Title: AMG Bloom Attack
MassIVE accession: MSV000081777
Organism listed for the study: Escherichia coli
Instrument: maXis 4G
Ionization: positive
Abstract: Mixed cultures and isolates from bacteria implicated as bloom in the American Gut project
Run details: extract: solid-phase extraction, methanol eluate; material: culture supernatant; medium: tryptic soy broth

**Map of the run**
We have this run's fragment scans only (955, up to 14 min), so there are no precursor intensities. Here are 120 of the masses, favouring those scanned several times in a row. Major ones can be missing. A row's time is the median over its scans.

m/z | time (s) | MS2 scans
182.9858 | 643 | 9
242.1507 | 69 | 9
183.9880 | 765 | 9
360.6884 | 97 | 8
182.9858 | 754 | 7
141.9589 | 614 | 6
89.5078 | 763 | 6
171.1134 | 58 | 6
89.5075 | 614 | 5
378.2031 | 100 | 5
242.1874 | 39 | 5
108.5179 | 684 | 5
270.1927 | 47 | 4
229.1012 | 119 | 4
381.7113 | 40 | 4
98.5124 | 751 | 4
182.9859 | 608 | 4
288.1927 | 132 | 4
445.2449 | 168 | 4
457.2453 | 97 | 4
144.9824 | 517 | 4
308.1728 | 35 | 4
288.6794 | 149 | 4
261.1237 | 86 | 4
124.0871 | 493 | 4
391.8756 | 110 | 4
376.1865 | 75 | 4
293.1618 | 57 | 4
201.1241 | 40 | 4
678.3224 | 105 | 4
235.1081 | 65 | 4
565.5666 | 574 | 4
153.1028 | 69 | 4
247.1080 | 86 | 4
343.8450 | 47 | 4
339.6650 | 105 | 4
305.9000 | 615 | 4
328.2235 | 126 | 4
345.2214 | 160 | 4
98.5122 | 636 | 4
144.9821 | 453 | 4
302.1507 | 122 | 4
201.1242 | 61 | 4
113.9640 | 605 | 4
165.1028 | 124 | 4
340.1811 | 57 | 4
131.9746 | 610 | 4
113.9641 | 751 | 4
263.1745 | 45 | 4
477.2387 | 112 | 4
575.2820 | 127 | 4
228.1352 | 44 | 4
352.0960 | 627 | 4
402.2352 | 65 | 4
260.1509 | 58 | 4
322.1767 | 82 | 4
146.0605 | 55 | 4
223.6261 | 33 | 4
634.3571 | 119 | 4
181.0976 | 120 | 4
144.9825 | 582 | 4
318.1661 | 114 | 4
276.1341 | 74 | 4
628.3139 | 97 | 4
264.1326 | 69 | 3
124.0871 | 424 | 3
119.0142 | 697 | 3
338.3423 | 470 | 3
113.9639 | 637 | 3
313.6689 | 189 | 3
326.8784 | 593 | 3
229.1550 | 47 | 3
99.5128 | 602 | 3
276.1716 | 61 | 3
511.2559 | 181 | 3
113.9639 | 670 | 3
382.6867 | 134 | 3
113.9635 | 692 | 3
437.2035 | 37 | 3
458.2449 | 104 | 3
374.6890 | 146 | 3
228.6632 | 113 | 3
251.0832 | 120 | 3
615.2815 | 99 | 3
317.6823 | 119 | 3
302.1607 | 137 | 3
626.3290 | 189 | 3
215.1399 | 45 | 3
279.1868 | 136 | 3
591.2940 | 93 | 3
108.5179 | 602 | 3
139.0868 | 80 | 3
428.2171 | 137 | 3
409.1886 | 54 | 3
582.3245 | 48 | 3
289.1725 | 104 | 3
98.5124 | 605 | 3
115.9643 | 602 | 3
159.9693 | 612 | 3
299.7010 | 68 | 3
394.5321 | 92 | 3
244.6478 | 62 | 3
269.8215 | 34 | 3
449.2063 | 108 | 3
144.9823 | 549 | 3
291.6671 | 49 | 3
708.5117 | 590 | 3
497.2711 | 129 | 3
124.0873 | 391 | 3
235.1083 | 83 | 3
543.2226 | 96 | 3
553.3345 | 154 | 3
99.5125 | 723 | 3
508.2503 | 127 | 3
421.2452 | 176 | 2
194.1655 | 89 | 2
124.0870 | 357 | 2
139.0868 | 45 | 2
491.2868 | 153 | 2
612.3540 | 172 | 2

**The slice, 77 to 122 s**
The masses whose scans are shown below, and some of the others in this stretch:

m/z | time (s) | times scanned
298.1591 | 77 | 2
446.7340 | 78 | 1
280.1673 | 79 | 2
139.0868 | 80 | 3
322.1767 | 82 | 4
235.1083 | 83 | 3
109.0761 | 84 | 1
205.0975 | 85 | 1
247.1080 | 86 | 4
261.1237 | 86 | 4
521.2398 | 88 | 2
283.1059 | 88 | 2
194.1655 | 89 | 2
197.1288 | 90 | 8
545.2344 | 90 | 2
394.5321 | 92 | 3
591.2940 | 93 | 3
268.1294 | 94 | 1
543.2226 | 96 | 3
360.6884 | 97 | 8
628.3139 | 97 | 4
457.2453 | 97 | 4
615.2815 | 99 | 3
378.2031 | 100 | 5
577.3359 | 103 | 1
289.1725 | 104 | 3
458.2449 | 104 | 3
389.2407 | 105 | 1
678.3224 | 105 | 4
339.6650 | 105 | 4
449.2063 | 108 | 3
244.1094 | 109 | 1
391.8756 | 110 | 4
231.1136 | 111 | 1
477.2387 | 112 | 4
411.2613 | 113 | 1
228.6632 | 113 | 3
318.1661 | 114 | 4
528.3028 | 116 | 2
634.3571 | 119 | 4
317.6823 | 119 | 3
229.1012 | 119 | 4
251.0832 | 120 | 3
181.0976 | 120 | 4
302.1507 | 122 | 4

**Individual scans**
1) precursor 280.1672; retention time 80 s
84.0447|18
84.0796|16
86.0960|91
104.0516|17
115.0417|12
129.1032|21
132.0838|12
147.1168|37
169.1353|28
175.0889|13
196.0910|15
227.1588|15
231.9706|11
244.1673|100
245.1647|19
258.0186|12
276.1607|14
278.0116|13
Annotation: Tentative formulas, best first: C19H22NO+, score 0.30. Small ions: 147.1168 C11H15+, 129.1032 C6H13N2O+, 86.0960 C5H12N+, 84.0796 C5H10N+, 84.0447 C4H6NO+.

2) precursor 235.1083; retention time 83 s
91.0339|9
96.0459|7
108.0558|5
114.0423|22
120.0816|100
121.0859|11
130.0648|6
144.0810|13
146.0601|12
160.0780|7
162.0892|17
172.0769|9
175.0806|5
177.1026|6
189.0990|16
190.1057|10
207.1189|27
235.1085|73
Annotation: Likely formula C12H14N2O3 ([M+H]+, ion C12H15N2O3+).
Fragment ions: m/z 235.1085 precursor | m/z 177.1026 C10H13N2O+ (C2H2O2 lost) | m/z 172.0769 C11H10NO+ (CH5NO2 lost) | m/z 146.0601 C9H8NO+ (C3H7NO2 lost) | m/z 144.0810 C10H10N+ (C2H5NO3 lost) | m/z 130.0648 C9H8N+ (C3H7NO3 lost) | m/z 120.0816 C8H10N+ (C4H5NO3 lost)
Ranked candidates for C12H14N2O3 [M+H]+: CYCLO(-PHE-SER), O=C1NC(Cc2ccccc2)C(=O)NC1CO 12% | CC(=N)C(=O)NC(Cc1ccccc1)C(=O)O (in silico) 5% | C=C(N)C(=O)NC(Cc1ccccc1)C(=O)O (in silico) 4% | none of these 79%

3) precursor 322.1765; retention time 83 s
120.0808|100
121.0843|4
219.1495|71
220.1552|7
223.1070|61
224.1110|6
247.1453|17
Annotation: [M+H]+ of C16H23N3O4; probably Val-Phe-Gly, CC(C)C(N)C(=O)NC(Cc1ccccc1)C(=O)NCC(=O)O or a near isomer. Class: Polypeptides.
Fragment ions: m/z 247.1453 C14H19N2O2+ (C2H5NO2 lost) | m/z 223.1070 C11H15N2O3+ (C5H9NO lost) | m/z 219.1495 C13H19N2O+ (C3H5NO3 lost) | m/z 120.0808 C8H10N+

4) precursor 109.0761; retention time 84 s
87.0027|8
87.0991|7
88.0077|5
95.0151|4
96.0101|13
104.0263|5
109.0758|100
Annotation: Likely formula C6H8N2 ([M+H]+, ion C6H9N2+).

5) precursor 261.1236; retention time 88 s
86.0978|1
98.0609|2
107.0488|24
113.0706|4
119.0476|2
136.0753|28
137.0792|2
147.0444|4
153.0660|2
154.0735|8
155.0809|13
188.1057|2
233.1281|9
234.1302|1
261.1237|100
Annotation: cyclo(tyrosyl-prolyl), C14H16N2O3, [M+H]+, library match (level 2). SMILES O=C1C(Cc2ccc(O)cc2)N=C(O)C2CCCN12.
Fragment ions: m/z 261.1237 precursor | m/z 233.1281 C13H17N2O2+ (CO lost) | m/z 188.1057 C12H14NO+ (C2H3NO2 lost) | m/z 155.0809 C7H11N2O2+ (C7H6O lost) | m/z 153.0660 C7H9N2O2+ (C7H8O lost) | m/z 147.0444 C9H7O2+ (C5H10N2O lost) | m/z 136.0753 C8H10NO+ tyrosine immonium | m/z 119.0476 C8H7O+ (C6H10N2O2 lost) | m/z 113.0706 C5H9N2O+ (C9H8O2 lost) | m/z 107.0488 C7H7O+ hydroxybenzyl | m/z 98.0609 C5H8NO+ (C9H9NO2 lost)

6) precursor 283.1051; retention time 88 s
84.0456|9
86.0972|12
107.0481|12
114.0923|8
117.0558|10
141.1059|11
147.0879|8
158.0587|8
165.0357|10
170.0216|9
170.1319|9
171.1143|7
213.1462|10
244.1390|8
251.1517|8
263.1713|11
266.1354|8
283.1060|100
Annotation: Appears at about the same time as scan 5, and the two masses fit one molecule, C14H16N2O3, as [M+H]+ there and [M+Na]+ here. The ion is then C14H16N2NaO3+.

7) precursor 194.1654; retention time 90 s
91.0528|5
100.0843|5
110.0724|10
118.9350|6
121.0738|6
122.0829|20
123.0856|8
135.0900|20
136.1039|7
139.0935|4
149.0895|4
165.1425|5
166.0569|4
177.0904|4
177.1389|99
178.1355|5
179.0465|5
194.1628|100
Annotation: Likely formula C11H19N3 ([M+H]+, ion C11H20N3+).
Fragment ions: m/z 194.1628 precursor | m/z 177.1389 C11H17N2+ (NH3 lost) | m/z 135.0900 C8H11N2+ (C3H9N lost) | m/z 110.0724 C5H8N3+ (C6H12 lost) | m/z 91.0528 C7H7+ (C4H13N3 lost)

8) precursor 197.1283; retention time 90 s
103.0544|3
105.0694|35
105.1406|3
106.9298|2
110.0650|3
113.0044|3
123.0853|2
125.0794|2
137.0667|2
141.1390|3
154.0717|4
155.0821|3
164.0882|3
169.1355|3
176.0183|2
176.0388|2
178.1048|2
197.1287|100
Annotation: Best ion formula, uncertain: C10H17N2O2+.
Fragment ions: m/z 197.1287 precursor | m/z 155.0821 C7H11N2O2+ (C3H6 lost) | m/z 141.1390 C8H17N2+ (C2O2 lost) | m/z 105.0694 C8H9+ (C2H8N2O2 lost) | m/z 103.0544 C8H7+

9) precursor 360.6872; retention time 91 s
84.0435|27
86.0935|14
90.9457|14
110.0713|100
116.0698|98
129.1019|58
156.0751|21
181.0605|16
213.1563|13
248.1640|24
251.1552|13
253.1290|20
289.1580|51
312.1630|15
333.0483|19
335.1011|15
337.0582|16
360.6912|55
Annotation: Small ions: 116.0698 C5H10NO2+.

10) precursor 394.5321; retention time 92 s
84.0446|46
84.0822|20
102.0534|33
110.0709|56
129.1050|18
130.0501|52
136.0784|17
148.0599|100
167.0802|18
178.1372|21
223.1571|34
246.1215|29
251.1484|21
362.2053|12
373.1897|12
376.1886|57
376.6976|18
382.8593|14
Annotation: Small ions: 102.0534 C4H8NO2+, 84.0822 C5H10N+, 84.0446 C4H6NO+.

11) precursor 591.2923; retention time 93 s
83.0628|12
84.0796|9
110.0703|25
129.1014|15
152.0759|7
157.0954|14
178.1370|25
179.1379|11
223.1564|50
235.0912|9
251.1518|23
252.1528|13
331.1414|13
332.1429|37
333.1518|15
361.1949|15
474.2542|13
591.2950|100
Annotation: Small ions: 84.0796 C5H10N+.

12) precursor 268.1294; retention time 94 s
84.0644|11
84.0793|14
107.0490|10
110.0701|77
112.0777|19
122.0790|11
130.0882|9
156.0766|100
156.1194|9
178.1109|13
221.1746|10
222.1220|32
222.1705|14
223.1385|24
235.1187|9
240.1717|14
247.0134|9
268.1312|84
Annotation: Likely formula C12H17N3O4 ([M+H]+, ion C12H18N3O4+).
Fragment ions: m/z 268.1312 precursor | m/z 222.1220 C11H16N3O2+ (CH2O2 lost) | m/z 156.0766 C6H10N3O2+ (C6H8O2 lost) | m/z 110.0701 C5H8N3+ (C7H10O4 lost) | m/z 107.0490 C7H7O+ (C5H11N3O3 lost) | m/z 84.0793 C5H10N+ (C7H8N2O4 lost)

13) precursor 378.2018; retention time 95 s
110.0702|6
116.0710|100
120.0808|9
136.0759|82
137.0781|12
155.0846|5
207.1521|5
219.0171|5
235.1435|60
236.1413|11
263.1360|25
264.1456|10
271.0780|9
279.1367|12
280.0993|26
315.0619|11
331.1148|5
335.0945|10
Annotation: [M+H]+ of C19H27N3O5; a weak lead is Tyr-Val-Pro, CC(C)C(NC(=O)C(N)Cc1ccc(O)cc1)C(=O)N1CCCC1C(=O)O or something close to it. Class: Carboxylic acids and derivatives.
Fragment ions: m/z 263.1360 C14H19N2O3+ (C5H9NO2 lost) | m/z 236.1413 C17H18N+ | m/z 235.1435 C13H19N2O2+ (C6H9NO3 lost) | m/z 155.0846 C12H11+ | m/z 136.0759 C8H10NO+ | m/z 120.0808 C8H10N+ | m/z 116.0710 C5H10NO2+ | m/z 110.0702 C5H8N3+

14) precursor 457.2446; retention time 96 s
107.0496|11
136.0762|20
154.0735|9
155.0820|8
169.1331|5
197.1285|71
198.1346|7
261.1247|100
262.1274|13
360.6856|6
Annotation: [M+H]+ of C24H32N4O5; a weak lead is Mabetailiamide, CC(C)C1NC(=O)C2CCCN2C(=O)C(Cc2ccc(O)cc2)NC(=O)C2CCCN2C1=O or something close to it.
Fragment ions: m/z 197.1285 C10H17N2O2+ | m/z 169.1331 C9H17N2O+ | m/z 155.0820 C7H11N2O2+ | m/z 136.0762 C8H10NO+ | m/z 107.0496 C7H7O+

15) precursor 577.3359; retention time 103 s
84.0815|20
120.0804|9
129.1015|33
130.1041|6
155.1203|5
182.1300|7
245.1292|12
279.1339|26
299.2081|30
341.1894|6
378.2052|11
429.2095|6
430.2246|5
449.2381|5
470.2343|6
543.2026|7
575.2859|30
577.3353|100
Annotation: Likely formula C28H44N6O7 ([M+H]+, ion C28H45N6O7+). A better scan would help confirm this.
Fragment ions: m/z 577.3353 precursor | m/z 378.2052 C19H28N3O5+ (C9H17N3O2 lost) | m/z 245.1292 C14H17N2O2+ | m/z 129.1015 C6H13N2O+ | m/z 120.0804 C8H10N+ | m/z 84.0815 C5H10N+

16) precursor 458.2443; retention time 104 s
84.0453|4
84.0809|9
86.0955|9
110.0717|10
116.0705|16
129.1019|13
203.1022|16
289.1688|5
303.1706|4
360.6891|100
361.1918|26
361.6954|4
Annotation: Best ion formula, uncertain: C24H33N4O5+. What was isolated is the M+1 isotope of that ion.

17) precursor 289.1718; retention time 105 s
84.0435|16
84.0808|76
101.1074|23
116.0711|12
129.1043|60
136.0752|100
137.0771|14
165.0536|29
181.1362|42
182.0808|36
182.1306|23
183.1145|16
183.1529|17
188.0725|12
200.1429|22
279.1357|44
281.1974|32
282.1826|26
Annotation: Small ions: 116.0711 C5H10NO2+, 101.1074 C5H13N2+, 84.0808 C5H10N+.

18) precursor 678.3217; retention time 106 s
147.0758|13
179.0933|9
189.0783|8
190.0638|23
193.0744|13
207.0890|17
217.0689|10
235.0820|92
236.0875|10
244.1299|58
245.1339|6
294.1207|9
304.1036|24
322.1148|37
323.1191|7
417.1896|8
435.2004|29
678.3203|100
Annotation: Best ion formula, uncertain: C29H44N9O10+.
Fragment ions: m/z 678.3203 precursor | m/z 193.0744 C13H9N2+ | m/z 190.0638 C14H8N+ | m/z 179.0933 C8H11N4O+ | m/z 147.0758 C5H11N2O3+

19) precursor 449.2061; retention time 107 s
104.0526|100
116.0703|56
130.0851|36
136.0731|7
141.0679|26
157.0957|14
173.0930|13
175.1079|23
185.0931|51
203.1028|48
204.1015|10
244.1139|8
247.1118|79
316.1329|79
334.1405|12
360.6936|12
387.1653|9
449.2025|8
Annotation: [M+H]+ of C18H32N4O7S; probably CSCCC(NC(=O)C(NC(=O)C(N)C(C)O)C(C)O)C(=O)N1CCCC1C(=O)O or a near isomer.
Fragment ions: m/z 449.2025 precursor | m/z 387.1653 C16H27N4O5S+ (C2H6O2 lost) | m/z 316.1329 C13H22N3O4S+ (C5H11NO3 lost) | m/z 247.1118 C10H19N2O3S+ | m/z 204.1015 C12H14NO2+ | m/z 203.1028 C8H15N2O4+ | m/z 185.0931 C8H13N2O3+ | m/z 175.1079 C7H15N2O3+ | m/z 173.0930 C7H13N2O3+ | m/z 157.0957 C7H13N2O2+ | m/z 141.0679 C11H9+ | m/z 130.0851 C6H12NO2+ | m/z 116.0703 C5H10NO2+ | m/z 104.0526 C4H10NS+

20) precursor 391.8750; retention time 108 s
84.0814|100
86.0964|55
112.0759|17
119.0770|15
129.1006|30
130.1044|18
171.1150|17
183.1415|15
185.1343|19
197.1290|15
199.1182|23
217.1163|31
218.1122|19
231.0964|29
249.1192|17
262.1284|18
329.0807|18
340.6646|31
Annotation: Small ions: 86.0964 C5H12N+, 84.0814 C5H10N+.

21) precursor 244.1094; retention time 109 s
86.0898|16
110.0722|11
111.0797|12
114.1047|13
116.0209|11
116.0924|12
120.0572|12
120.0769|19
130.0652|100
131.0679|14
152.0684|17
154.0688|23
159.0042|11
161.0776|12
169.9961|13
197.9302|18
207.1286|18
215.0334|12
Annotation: Best ion formula, uncertain: C13H14N3O2+. A better scan would help confirm this.

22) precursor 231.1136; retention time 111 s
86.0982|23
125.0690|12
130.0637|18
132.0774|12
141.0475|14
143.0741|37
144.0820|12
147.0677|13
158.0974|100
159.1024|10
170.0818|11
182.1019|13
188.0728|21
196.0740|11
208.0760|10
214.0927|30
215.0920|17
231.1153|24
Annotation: Likely formula C13H14N2O2 ([M+H]+, ion C13H15N2O2+).
Fragment ions: m/z 196.0740 C13H10NO+ (H2O + NH3 lost) | m/z 158.0974 C11H12N+ (C2H3NO2 lost) | m/z 144.0820 C10H10N+ (C3H5NO2 lost) | m/z 130.0637 C9H8N+ (C4H7NO2 lost) | m/z 125.0690 C6H9N2O+ (C7H6O lost)

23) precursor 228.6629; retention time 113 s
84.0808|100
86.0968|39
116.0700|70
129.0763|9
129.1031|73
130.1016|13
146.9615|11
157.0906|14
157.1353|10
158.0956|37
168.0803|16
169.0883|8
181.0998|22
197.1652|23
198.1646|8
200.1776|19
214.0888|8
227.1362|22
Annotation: Unassigned.

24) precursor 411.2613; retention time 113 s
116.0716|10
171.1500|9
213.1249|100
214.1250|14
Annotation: [M+H]+ of C20H34N4O5; probably CC(C)C(N)C(=O)NC(C(=O)N1CCCC1C(=O)N1CCCC1C(=O)O)C(C)C or a near isomer. Class: Polypeptides.
Fragment ions: m/z 171.1500 C9H19N2O+ | m/z 116.0716 C5H10NO2+

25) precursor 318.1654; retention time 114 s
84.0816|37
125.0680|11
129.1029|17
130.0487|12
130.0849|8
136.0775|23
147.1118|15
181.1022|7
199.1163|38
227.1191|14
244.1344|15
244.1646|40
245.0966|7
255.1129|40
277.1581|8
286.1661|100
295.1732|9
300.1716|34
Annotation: Best ion formula, uncertain: C13H24N3O6+. The call may need more than this one scan. Much of the strong signal is not assigned to this ion.

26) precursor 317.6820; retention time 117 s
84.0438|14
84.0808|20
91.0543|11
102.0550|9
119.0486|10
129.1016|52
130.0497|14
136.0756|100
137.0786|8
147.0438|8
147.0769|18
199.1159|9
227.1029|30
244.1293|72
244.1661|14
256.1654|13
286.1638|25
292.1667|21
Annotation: Small ions: 102.0550 C4H8NO2+, 91.0543 C7H7+, 84.0808 C5H10N+.

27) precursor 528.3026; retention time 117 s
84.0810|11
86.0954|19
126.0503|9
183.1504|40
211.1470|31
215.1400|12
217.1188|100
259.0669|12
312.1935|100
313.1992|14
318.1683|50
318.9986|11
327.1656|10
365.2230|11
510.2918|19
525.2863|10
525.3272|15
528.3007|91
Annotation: Likely formula C24H41N5O8 ([M+H]+, ion C24H42N5O8+). A better scan would help confirm this.
Fragment ions: m/z 528.3007 precursor | m/z 510.2918 C24H40N5O7+ (H2O lost) | m/z 365.2230 C23H29N2O2+ | m/z 327.1656 C14H23N4O5+ | m/z 312.1935 C15H26N3O4+ | m/z 259.0669 C8H11N4O6+ | m/z 217.1188 C9H17N2O4+ | m/z 215.1400 C10H19N2O3+ | m/z 211.1470 C16H19+ | m/z 183.1504 C10H19N2O+ | m/z 86.0954 C5H12N+ | m/z 84.0810 C5H10N+
Ranked candidates for C24H41N5O8 [M+H]+: CC(C)CC(NC(=O)C1CCCN1)C(=O)NC(C(=O)N1CCCC1C(=O)NC(C(=O)O)C(C)O)C(C)O (in silico) 11% | CCC(C)C(NC(=O)C1CCCN1)C(=O)NC(C(=O)N1CCCC1C(=O)NC(C(=O)O)C(C)O)C(C)O (in silico) 4% | none of these 85%

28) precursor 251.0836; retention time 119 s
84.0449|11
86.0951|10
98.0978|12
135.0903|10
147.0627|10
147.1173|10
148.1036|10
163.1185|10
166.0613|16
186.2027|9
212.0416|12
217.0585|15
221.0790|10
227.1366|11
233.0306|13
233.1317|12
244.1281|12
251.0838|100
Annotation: Ion formula C10H16N2NaO2S+; adduct and structure open. Another ion of the same compound would help confirm this.

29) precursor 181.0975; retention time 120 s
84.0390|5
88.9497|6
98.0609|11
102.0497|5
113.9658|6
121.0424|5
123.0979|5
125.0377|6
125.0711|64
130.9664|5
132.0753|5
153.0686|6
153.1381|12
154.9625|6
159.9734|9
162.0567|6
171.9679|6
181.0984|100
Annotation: Ion formula C9H13N2O2+; adduct and structure open. A better scan would help confirm this.
Fragment ions: m/z 181.0984 precursor | m/z 125.0711 C6H9N2O+ (C3H4O lost) | m/z 98.0609 C5H8NO+ (C4H5NO lost)

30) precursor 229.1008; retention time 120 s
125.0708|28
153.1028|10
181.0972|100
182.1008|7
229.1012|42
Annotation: [M+H]+ of C10H16N2O2S; a weak lead is cyclo(methionylpropyl), CSCCC1NC(=O)C2CCCN2C1=O or something close to it.
Fragment ions: m/z 229.1012 precursor | m/z 181.0972 C9H13N2O2+ (CH4S lost) | m/z 153.1028 C8H13N2O+ (C2H4OS lost) | m/z 125.0708 C6H9N2O+ (C4H8OS lost)

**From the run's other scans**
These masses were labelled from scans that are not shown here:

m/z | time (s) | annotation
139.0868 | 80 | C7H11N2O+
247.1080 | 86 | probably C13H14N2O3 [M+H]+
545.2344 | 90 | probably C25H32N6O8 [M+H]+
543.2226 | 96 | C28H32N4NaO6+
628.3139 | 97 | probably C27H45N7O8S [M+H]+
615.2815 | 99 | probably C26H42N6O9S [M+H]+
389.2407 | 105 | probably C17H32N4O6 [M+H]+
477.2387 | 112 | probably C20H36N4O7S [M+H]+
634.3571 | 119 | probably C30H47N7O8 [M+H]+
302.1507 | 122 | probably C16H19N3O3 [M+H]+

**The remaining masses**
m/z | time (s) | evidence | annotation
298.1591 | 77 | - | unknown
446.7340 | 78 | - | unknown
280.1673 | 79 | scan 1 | unknown
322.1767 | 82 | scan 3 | likely Val-Phe-Gly or an isomer, C16H23N3O4 [M+H]+
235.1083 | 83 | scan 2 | probably C12H14N2O3 [M+H]+
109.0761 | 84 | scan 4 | probably C6H8N2 [M+H]+
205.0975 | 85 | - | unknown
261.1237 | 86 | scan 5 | putatively cyclo(tyrosyl-prolyl), C14H16N2O3 [M+H]+
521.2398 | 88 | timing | probably [2M+H]+ of the molecule that gives 261.1237 (putatively cyclo(tyrosyl-prolyl))
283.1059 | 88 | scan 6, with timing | probably [M+Na]+ of the molecule that gives 261.1237 (putatively cyclo(tyrosyl-prolyl))
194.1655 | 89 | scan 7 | probably C11H19N3 [M+H]+
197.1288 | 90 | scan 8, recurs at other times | tentatively C10H17N2O2+ (perhaps background, or a peak's tail)
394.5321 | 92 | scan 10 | unknown
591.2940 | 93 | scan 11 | unknown
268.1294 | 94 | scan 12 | probably C12H17N3O4 [M+H]+
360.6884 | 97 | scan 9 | unknown
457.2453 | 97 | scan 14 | tentatively Mabetailiamide or an isomer, C24H32N4O5 [M+H]+
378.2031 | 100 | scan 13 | tentatively Tyr-Val-Pro or an isomer, C19H27N3O5 [M+H]+
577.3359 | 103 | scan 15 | probably C28H44N6O7 [M+H]+
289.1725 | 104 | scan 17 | unknown
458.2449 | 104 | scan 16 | perhaps an isotope peak of C24H33N4O5+
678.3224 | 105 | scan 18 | tentatively C29H44N9O10+
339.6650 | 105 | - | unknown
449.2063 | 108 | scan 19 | likely CSCCC(NC(=O)C(NC(=O)C(N)C(C)O)C(C)O)C(=O)N1CCCC1C(=O)O or an isomer, C18H32N4O7S [M+H]+
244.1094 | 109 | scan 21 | tentatively C13H14N3O2+
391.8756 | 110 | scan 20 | unknown
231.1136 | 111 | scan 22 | probably C13H14N2O2 [M+H]+
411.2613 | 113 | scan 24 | likely CC(C)C(N)C(=O)NC(C(=O)N1CCCC1C(=O)N1CCCC1C(=O)O)C(C)C or an isomer, C20H34N4O5 [M+H]+
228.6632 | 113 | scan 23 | unknown
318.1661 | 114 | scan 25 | tentatively C13H24N3O6+ (the spectrum may be mixed)
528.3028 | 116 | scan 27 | probably C24H41N5O8 [M+H]+
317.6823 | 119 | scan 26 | unknown
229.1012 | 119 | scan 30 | tentatively cyclo(methionylpropyl) or an isomer, C10H16N2O2S [M+H]+
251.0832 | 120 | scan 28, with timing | probably [M+Na]+ of the molecule that gives 229.1012 (tentatively cyclo(methionylpropyl) or an isomer)
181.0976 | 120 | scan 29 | probably C9H13N2O2+

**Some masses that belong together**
- At 86 s, 3 masses probably come from one molecule, putatively cyclo(tyrosyl-prolyl) (C14H16N2O3): 261.1237 [M+H]+, 283.1059 [M+Na]+ and 521.2398 [2M+H]+.
- At 119 s, 2 masses probably come from one molecule, tentatively cyclo(methionylpropyl) or an isomer (C10H16N2O2S): 229.1012 [M+H]+ and 251.0832 [M+Na]+.